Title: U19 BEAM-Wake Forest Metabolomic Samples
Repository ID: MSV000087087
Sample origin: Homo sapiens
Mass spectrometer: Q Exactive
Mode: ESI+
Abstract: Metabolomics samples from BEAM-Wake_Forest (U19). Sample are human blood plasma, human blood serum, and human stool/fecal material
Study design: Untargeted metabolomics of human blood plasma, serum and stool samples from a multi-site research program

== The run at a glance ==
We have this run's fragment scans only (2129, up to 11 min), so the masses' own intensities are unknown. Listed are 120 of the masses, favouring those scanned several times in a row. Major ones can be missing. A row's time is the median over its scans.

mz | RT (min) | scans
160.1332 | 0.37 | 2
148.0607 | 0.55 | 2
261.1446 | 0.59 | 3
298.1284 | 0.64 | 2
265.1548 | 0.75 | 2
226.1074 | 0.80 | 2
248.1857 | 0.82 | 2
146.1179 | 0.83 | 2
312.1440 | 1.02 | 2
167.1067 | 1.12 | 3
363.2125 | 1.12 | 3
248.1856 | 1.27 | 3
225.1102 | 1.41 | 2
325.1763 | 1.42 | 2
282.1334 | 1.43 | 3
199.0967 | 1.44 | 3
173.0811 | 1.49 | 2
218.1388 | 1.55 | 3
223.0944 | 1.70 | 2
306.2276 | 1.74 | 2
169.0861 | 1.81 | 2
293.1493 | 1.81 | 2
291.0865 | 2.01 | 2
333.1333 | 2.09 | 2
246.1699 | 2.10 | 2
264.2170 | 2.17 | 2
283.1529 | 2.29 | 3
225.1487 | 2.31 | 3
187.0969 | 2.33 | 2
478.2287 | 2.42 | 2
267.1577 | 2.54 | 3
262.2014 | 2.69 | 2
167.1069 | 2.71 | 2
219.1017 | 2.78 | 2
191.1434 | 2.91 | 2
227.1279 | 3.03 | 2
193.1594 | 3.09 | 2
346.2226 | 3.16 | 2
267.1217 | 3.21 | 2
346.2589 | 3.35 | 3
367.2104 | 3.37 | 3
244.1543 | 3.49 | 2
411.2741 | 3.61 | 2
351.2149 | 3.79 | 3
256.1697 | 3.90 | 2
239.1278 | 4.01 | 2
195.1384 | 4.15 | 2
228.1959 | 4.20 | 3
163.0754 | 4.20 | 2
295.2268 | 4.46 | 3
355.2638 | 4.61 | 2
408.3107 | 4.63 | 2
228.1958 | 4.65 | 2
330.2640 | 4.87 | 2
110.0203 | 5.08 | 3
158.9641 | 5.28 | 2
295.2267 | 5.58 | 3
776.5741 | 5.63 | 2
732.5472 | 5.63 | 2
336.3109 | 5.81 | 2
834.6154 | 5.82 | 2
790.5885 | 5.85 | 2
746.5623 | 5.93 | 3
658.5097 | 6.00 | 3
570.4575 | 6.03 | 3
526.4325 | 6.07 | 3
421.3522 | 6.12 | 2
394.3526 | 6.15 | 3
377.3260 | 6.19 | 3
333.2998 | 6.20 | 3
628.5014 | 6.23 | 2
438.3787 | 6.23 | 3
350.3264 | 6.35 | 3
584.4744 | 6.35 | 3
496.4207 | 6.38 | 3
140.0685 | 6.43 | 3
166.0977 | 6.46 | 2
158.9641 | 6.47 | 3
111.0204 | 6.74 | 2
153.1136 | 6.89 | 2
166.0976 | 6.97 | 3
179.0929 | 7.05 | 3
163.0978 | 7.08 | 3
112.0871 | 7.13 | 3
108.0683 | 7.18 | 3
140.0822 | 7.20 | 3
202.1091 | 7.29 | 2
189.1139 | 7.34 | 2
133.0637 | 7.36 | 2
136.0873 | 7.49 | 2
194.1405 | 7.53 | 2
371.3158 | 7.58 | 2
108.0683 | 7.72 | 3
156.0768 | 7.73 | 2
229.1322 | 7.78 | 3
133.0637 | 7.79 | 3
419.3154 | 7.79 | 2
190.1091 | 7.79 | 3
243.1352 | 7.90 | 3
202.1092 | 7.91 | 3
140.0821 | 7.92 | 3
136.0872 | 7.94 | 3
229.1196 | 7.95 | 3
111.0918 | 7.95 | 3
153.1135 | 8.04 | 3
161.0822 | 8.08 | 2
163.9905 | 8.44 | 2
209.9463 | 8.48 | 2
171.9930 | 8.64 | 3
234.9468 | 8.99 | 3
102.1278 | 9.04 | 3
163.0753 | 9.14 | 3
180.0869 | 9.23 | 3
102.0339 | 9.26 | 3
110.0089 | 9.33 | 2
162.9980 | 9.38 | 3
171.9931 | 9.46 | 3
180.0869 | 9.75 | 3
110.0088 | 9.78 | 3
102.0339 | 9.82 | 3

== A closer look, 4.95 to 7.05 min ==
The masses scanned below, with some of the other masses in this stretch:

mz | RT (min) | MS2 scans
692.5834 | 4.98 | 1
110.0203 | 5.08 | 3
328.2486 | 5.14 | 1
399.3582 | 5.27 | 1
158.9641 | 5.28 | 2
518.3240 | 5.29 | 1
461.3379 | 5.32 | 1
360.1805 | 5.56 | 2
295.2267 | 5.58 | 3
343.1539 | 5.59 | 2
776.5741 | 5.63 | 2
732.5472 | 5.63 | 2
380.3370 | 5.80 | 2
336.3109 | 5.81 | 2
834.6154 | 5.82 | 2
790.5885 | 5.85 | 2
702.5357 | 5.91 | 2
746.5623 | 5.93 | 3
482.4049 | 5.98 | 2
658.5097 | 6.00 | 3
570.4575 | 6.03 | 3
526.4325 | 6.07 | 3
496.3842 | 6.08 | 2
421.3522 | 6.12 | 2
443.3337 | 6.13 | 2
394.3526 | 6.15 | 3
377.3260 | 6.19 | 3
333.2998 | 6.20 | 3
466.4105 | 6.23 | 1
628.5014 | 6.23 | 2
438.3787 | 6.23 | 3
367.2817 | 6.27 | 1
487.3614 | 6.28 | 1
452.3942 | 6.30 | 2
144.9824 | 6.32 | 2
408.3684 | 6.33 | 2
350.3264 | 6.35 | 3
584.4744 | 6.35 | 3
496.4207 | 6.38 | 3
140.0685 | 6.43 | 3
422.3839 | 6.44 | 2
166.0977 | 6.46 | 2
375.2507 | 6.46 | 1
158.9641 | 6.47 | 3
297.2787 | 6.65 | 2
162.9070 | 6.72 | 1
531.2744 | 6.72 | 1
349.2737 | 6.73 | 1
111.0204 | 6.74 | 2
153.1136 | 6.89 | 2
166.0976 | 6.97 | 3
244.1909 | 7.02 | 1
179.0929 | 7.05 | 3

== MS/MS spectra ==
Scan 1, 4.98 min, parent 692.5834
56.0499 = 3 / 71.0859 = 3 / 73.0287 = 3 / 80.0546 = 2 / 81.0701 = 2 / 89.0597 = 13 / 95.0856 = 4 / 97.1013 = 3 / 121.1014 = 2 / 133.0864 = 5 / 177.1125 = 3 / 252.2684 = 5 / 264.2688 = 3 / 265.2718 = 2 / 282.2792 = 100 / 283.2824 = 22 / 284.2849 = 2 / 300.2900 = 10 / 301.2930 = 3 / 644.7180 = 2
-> Fragments with one fitting formula: 133.0864 C6H13O3+, 89.0597 C4H9O2+. Candidate ion formulas, none certain: C42H78NO6+ 0.44.

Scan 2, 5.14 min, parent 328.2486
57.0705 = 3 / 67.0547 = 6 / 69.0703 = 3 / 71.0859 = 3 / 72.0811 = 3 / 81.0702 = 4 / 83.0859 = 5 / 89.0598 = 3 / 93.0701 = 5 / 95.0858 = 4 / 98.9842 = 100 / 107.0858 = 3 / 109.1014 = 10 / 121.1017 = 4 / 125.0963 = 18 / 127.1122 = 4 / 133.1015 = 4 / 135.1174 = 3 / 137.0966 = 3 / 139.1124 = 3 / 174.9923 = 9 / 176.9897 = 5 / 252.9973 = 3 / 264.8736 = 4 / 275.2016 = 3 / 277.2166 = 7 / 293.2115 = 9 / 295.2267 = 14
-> C18H34NO4+; most likely C18H30O4 as [M+NH4]+. No structure assigned. Much of the strong signal is not assigned to this ion.

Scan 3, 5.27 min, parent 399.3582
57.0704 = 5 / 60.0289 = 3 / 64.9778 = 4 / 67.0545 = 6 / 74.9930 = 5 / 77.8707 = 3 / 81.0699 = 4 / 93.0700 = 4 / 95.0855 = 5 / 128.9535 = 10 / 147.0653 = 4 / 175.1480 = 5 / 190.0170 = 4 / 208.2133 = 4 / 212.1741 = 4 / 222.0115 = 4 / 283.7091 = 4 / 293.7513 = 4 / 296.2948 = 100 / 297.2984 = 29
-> [M+H]+ of C23H46N2O3; a weak lead is pendecamaine, CCCCCCCCCCCCCCCC(=O)NCCC[N+](C)(C)CC(=O)[O-] or something close to it.
Assigned peaks:
296.2948 C19H38NO+
175.1480 C13H19+
95.0855 C7H11+
93.0700 C7H9+
81.0699 C6H9+
67.0545 C5H7+
57.0704 C4H9+

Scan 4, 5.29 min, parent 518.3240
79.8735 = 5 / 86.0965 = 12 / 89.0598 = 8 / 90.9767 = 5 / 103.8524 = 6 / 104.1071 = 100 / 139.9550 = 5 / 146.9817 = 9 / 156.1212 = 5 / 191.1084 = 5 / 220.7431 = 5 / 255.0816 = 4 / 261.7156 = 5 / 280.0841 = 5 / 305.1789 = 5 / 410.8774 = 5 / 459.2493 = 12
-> Probably LPC 16:0, C24H50NO7P, as [M+Na]+.
Assigned peaks:
459.2493 C21H41NaO7P+ (C3H9N lost)
146.9817 C2H5NaO4P+
104.1071 C5H14NO+
86.0965 C5H12N+

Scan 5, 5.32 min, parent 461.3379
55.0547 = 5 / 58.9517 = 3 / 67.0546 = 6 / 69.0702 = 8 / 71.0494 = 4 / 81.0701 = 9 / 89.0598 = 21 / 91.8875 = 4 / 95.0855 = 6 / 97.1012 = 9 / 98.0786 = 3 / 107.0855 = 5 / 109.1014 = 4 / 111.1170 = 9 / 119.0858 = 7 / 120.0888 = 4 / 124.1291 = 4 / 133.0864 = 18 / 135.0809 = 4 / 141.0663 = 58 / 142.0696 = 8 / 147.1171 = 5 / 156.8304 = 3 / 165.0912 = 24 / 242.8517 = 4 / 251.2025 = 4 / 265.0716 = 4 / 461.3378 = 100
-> The ion is C27H45N2O4+. This scan alone may not settle the call.
Assigned peaks:
461.3378 C27H45N2O4+ (precursor)
165.0912 C10H13O2+
147.1171 C11H15+
141.0663 C6H9N2O2+
135.0809 C9H11O+
119.0858 C9H11+
111.1170 C8H15+
109.1014 C8H13+
107.0855 C8H11+
97.1012 C7H13+
95.0855 C7H11+
81.0701 C6H9+
71.0494 C4H7O+
69.0702 C5H9+
67.0546 C5H7+
55.0547 C4H7+

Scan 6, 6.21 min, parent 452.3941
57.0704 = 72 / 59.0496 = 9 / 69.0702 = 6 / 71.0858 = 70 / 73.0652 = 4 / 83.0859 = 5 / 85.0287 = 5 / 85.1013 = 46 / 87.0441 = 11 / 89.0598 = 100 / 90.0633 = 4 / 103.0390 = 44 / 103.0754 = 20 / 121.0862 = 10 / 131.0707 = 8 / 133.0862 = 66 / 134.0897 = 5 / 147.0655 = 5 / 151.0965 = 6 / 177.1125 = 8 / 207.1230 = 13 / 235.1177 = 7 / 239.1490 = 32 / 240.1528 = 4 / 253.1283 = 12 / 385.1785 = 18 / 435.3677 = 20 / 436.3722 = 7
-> [M+NH4]+ of C24H50O6; a weak lead is CCCCCCCCCCCCCCOCCOCCOCCOCCOCCO or something close to it. Likely class: Organooxygen compounds.
Assigned peaks:
435.3677 C24H51O6+ (NH3 lost)
239.1490 C10H23O6+
207.1230 C9H19O5+
151.0965 C6H15O4+
147.0655 C6H11O4+
131.0707 C6H11O3+
121.0862 C5H13O3+
103.0754 C5H11O2+
103.0390 C4H7O3+
87.0441 C4H7O2+
85.1013 C6H13+
85.0287 C4H5O2+
83.0859 C6H11+
71.0858 C5H11+
69.0702 C5H9+
59.0496 C3H7O+
57.0704 C4H9+

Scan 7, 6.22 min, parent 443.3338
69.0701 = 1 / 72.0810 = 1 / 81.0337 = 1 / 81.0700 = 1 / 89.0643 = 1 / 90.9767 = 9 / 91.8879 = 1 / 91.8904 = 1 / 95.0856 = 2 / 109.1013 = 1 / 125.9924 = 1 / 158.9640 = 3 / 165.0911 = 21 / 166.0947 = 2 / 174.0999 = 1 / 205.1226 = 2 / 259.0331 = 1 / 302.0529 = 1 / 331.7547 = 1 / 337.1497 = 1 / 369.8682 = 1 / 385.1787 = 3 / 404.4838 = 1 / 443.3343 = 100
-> C23H48NaO6+; most likely C23H48O6 as [M+Na]+. No structure assigned. This ion alone may not settle the call.
Assigned peaks:
443.3343 C23H48NaO6+ (precursor)
165.0911 C10H13O2+
109.1013 C8H13+
95.0856 C7H11+
81.0700 C6H9+
81.0337 C5H5O+
69.0701 C5H9+

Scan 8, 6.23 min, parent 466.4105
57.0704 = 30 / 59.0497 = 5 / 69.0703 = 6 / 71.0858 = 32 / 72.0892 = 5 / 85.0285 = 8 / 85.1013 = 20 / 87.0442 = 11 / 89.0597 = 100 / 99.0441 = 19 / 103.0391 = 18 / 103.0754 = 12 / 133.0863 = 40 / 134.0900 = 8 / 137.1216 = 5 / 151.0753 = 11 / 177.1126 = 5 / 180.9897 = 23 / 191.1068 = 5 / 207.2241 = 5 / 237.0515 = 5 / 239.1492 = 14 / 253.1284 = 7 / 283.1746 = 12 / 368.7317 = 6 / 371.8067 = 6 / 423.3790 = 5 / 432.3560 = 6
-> [M+NH4]+ of C25H52O6; a weak lead is CCCCCCCCCCCCCCCOCCOCCOCCOCCOCCO or something close to it.
Assigned peaks:
239.1492 C10H23O6+
151.0753 C9H11O2+
103.0754 C5H11O2+
103.0391 C4H7O3+
99.0441 C5H7O2+
87.0442 C4H7O2+
85.1013 C6H13+
85.0285 C4H5O2+
71.0858 C5H11+
69.0703 C5H9+
59.0497 C3H7O+
57.0704 C4H9+
Chance of each structure for C25H52O6 [M+NH4]+:
CCCCCCCCCCCCCCCOCCOCCOCCOCCOCCO (43%)
other (57%)

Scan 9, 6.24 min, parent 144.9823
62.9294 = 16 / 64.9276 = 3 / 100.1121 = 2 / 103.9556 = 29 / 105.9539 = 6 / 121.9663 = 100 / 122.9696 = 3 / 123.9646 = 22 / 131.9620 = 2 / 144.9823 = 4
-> Reads as inorganic or metal-containing ion.

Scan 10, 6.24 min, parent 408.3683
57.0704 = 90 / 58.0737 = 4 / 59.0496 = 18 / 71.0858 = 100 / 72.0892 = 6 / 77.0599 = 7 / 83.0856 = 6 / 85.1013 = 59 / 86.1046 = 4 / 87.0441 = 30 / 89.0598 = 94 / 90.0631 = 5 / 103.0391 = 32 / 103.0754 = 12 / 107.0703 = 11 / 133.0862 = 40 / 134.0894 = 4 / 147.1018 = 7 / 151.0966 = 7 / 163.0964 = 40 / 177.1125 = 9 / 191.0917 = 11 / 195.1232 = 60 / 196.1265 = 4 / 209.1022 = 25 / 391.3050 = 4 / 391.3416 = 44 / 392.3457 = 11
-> [M+NH4]+ of C22H46O5; a weak lead is 2-[2-[2-(2-tetradecoxyethoxy)ethoxy]ethoxy]ethanol, CCCCCCCCCCCCCCOCCOCCOCCOCCO or something close to it.
Assigned peaks:
391.3416 C22H47O5+ (NH3 lost)
195.1232 C8H19O5+
163.0964 C7H15O4+
151.0966 C6H15O4+
147.1018 C7H15O3+
107.0703 C4H11O3+
103.0754 C5H11O2+
103.0391 C4H7O3+
87.0441 C4H7O2+
85.1013 C6H13+
83.0856 C6H11+
77.0599 C3H9O2+
71.0858 C5H11+
59.0496 C3H7O+
57.0704 C4H9+
Chance of each structure for C22H46O5 [M+NH4]+:
2-[2-[2-(2-tetradecoxyethoxy)ethoxy]ethoxy]ethanol, CCCCCCCCCCCCCCOCCOCCOCCOCCO (20%)
other (80%)

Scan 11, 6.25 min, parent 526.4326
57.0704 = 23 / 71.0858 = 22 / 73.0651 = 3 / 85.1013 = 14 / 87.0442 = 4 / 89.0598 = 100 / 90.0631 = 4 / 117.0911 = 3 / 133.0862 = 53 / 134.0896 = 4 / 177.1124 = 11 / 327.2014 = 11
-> [M+NH4]+ of C27H56O8; a weak lead is CCCCCCCCCCCCCOCCOCCOCCOCCOCCOCCOCCO or something close to it. Likely class: Organooxygen compounds.
Assigned peaks:
327.2014 C14H31O8+
85.1013 C6H13+
71.0858 C5H11+
57.0704 C4H9+

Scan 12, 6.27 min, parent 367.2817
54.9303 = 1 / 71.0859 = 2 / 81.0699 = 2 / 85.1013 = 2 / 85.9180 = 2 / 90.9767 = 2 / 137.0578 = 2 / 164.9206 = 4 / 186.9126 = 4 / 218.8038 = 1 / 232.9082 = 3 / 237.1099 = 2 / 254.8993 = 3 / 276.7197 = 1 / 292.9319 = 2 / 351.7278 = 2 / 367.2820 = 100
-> Tentative composition C20H40NaO4+. This ion alone may not settle the call.

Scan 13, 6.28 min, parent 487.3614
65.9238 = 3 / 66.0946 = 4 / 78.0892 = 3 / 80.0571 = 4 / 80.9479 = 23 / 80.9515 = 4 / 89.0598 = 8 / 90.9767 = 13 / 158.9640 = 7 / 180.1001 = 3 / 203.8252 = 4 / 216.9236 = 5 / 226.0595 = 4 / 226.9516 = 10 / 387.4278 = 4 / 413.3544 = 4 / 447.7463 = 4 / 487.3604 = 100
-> Tentative composition C25H52NaO7+. This ion alone may not settle the call.

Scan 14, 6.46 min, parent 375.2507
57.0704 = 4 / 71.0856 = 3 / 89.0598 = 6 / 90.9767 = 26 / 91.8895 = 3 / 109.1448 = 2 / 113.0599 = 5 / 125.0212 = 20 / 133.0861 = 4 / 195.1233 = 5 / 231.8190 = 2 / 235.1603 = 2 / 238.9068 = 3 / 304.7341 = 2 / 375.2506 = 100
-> Tentative composition C21H36NaO4+.
Assigned peaks:
375.2506 C21H36NaO4+ (precursor)
125.0212 C4H6NaO3+
113.0599 C6H9O2+
71.0856 C5H11+
57.0704 C4H9+

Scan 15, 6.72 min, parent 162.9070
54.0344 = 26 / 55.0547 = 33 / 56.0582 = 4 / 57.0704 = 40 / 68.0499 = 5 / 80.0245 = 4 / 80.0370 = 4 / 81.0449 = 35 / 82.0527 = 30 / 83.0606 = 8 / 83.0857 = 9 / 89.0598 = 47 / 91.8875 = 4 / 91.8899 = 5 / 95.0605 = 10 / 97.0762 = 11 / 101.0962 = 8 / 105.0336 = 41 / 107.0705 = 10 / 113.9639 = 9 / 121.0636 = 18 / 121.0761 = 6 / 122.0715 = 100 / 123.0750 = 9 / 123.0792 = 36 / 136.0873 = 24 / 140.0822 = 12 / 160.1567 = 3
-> No annotation.

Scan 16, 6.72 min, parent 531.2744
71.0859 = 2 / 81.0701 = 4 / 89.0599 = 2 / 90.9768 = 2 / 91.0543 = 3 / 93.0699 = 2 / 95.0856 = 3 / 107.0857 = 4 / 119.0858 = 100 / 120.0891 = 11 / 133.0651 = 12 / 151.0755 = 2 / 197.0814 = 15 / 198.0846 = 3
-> Fragments with one fitting formula: 119.0858 C9H11+. Candidate ion formulas, none certain: C25H43N2O8S+ 0.11.

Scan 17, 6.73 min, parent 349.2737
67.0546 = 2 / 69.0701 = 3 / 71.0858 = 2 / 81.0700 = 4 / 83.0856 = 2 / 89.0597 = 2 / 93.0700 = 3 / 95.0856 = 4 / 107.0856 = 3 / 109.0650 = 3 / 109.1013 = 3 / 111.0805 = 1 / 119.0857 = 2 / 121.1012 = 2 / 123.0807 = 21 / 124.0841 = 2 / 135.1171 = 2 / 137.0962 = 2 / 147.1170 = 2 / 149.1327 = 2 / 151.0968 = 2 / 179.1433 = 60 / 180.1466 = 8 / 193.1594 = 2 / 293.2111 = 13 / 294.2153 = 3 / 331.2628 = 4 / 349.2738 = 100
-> [M+H]+ of C22H36O3; a weak lead is 12,15-Epoxy-13,14-dimethyleicosa-10,12,14-trienoic acid, CCCCCc1oc(C=CCCCCCCCCC(=O)O)c(C)c1C or something close to it.
Assigned peaks:
349.2738 C22H37O3+ (precursor)
331.2628 C22H35O2+ (H2O lost)
293.2111 C18H29O3+ (C4H8 lost)
179.1433 C12H19O+
149.1327 C11H17+
123.0807 C8H11O+
109.1013 C8H13+
109.0650 C7H9O+
107.0856 C8H11+
95.0856 C7H11+
93.0700 C7H9+
81.0700 C6H9+
69.0701 C5H9+

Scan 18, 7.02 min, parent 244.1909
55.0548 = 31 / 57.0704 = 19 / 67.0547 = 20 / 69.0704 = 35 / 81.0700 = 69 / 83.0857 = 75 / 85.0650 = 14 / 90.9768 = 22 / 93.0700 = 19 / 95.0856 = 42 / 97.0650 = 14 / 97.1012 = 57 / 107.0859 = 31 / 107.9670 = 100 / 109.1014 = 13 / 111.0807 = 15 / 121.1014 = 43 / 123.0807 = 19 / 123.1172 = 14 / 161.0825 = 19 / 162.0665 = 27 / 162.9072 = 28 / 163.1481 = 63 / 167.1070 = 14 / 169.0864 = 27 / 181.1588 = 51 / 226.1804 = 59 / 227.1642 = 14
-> C13H26NO3+; most likely C13H25NO3 as [M+H]+. No structure assigned.
Assigned peaks:
227.1642 C13H23O3+ (NH3 lost)
226.1804 C13H24NO2+ (H2O lost)
181.1588 C12H21O+ (CH5NO2 lost)
167.1070 C10H15O2+
163.1481 C12H19+
123.1172 C9H15+
123.0807 C8H11O+
121.1014 C9H13+
111.0807 C7H11O+
109.1014 C8H13+
107.0859 C8H11+
97.1012 C7H13+
97.0650 C6H9O+
95.0856 C7H11+
93.0700 C7H9+
85.0650 C5H9O+
83.0857 C6H11+
81.0700 C6H9+
69.0704 C5H9+
67.0547 C5H7+
57.0704 C4H9+
55.0548 C4H7+
Chance of each structure for C13H25NO3 [M+H]+:
13-amino-13-oxotridecanoic acid, NC(=O)CCCCCCCCCCCC(=O)O (in silico) (12%)
other (88%)

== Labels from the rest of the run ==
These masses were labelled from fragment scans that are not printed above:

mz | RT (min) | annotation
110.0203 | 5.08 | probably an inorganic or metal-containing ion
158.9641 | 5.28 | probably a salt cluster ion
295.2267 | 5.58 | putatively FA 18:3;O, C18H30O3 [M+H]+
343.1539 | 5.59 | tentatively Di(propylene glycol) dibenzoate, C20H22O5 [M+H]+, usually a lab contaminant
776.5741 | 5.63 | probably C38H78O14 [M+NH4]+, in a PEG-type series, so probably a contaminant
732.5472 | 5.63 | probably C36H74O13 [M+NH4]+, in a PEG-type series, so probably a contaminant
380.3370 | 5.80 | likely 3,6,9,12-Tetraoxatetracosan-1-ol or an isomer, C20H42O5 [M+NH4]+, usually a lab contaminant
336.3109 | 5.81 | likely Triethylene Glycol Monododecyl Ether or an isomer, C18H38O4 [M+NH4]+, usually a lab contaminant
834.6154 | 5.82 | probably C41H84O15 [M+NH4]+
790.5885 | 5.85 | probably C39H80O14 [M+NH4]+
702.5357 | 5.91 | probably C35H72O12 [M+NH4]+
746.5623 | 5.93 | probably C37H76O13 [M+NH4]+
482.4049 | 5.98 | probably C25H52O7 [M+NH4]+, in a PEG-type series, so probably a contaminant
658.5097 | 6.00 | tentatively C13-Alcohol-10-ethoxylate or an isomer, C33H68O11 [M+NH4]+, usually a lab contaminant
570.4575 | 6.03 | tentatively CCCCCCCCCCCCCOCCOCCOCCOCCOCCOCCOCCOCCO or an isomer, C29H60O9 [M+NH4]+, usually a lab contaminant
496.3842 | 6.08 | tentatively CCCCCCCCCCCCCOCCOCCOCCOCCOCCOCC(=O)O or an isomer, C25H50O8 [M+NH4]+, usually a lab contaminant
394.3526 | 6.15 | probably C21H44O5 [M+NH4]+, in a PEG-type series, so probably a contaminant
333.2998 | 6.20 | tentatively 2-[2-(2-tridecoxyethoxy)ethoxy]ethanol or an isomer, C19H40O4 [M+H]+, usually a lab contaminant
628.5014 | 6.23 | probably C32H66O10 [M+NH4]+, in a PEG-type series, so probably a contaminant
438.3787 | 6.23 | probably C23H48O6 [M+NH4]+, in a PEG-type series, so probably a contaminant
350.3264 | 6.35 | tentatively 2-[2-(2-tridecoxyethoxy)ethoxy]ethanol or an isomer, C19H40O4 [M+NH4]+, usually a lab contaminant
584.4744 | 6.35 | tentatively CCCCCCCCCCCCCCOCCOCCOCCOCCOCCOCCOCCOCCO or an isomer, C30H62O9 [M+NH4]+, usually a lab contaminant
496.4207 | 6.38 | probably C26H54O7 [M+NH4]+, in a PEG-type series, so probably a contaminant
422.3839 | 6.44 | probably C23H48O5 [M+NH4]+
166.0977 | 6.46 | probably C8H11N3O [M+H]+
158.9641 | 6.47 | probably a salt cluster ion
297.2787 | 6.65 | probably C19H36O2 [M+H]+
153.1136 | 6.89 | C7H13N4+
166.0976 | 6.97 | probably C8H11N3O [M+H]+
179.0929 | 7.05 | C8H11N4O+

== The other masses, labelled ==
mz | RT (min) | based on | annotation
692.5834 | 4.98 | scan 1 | unassigned
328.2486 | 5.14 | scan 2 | probably C18H30O4 [M+NH4]+ (the spectrum may be mixed)
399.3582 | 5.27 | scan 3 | tentatively pendecamaine or an isomer, C23H46N2O3 [M+H]+, usually a lab contaminant
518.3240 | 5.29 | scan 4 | likely LPC 16:0, C24H50NO7P [M+Na]+
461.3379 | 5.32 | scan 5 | probably C27H45N2O4+
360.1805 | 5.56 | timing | probably [M+NH4]+ of the molecule that gives 343.1539 (tentatively Di(propylene glycol) dibenzoate), usually a lab contaminant
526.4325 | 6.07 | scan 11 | tentatively CCCCCCCCCCCCCOCCOCCOCCOCCOCCOCCOCCO or an isomer, C27H56O8 [M+NH4]+, usually a lab contaminant
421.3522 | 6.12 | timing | probably [M+H]+ of the molecule that gives 443.3337 (C23H48O6)
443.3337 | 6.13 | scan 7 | probably C23H48O6 [M+Na]+
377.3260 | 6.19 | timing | probably [M+H]+ of the molecule that gives 394.3526 (C21H44O5), in a PEG-type series, so probably a contaminant
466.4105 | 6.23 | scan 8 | tentatively CCCCCCCCCCCCCCCOCCOCCOCCOCCOCCO or an isomer, C25H52O6 [M+NH4]+, usually a lab contaminant
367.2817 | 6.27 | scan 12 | tentatively C20H40NaO4+
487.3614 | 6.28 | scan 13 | tentatively C25H52NaO7+
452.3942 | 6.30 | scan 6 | tentatively CCCCCCCCCCCCCCOCCOCCOCCOCCOCCO or an isomer, C24H50O6 [M+NH4]+, usually a lab contaminant
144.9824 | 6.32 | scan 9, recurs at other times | probably an inorganic or metal-containing ion (perhaps background, or a peak's tail)
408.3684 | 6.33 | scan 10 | tentatively 2-[2-[2-(2-tetradecoxyethoxy)ethoxy]ethoxy]ethanol or an isomer, C22H46O5 [M+NH4]+, usually a lab contaminant
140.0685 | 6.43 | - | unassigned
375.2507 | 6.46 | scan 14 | tentatively C21H36NaO4+
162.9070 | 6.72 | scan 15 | unassigned
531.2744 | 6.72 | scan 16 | unassigned
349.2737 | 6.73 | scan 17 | tentatively 12,15-Epoxy-13,14-dimethyleicosa-10,12,14-trienoic acid or an isomer, C22H36O3 [M+H]+
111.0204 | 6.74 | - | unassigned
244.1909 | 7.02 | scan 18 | probably C13H25NO3 [M+H]+

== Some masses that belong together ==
- At 5.59 min, 2 masses probably come from one molecule, tentatively Di(propylene glycol) dibenzoate (C20H22O5), usually a lab contaminant: 343.1539 [M+H]+ and 360.1805 [M+NH4]+.
- At 6.13 min, 2 masses probably come from one molecule, C23H48O6: 443.3337 [M+Na]+ and 421.3522 [M+H]+.
- At 6.15 min, 2 masses probably come from one molecule, C21H44O5, in a PEG-type series, so probably a contaminant: 394.3526 [M+NH4]+ and 377.3260 [M+H]+.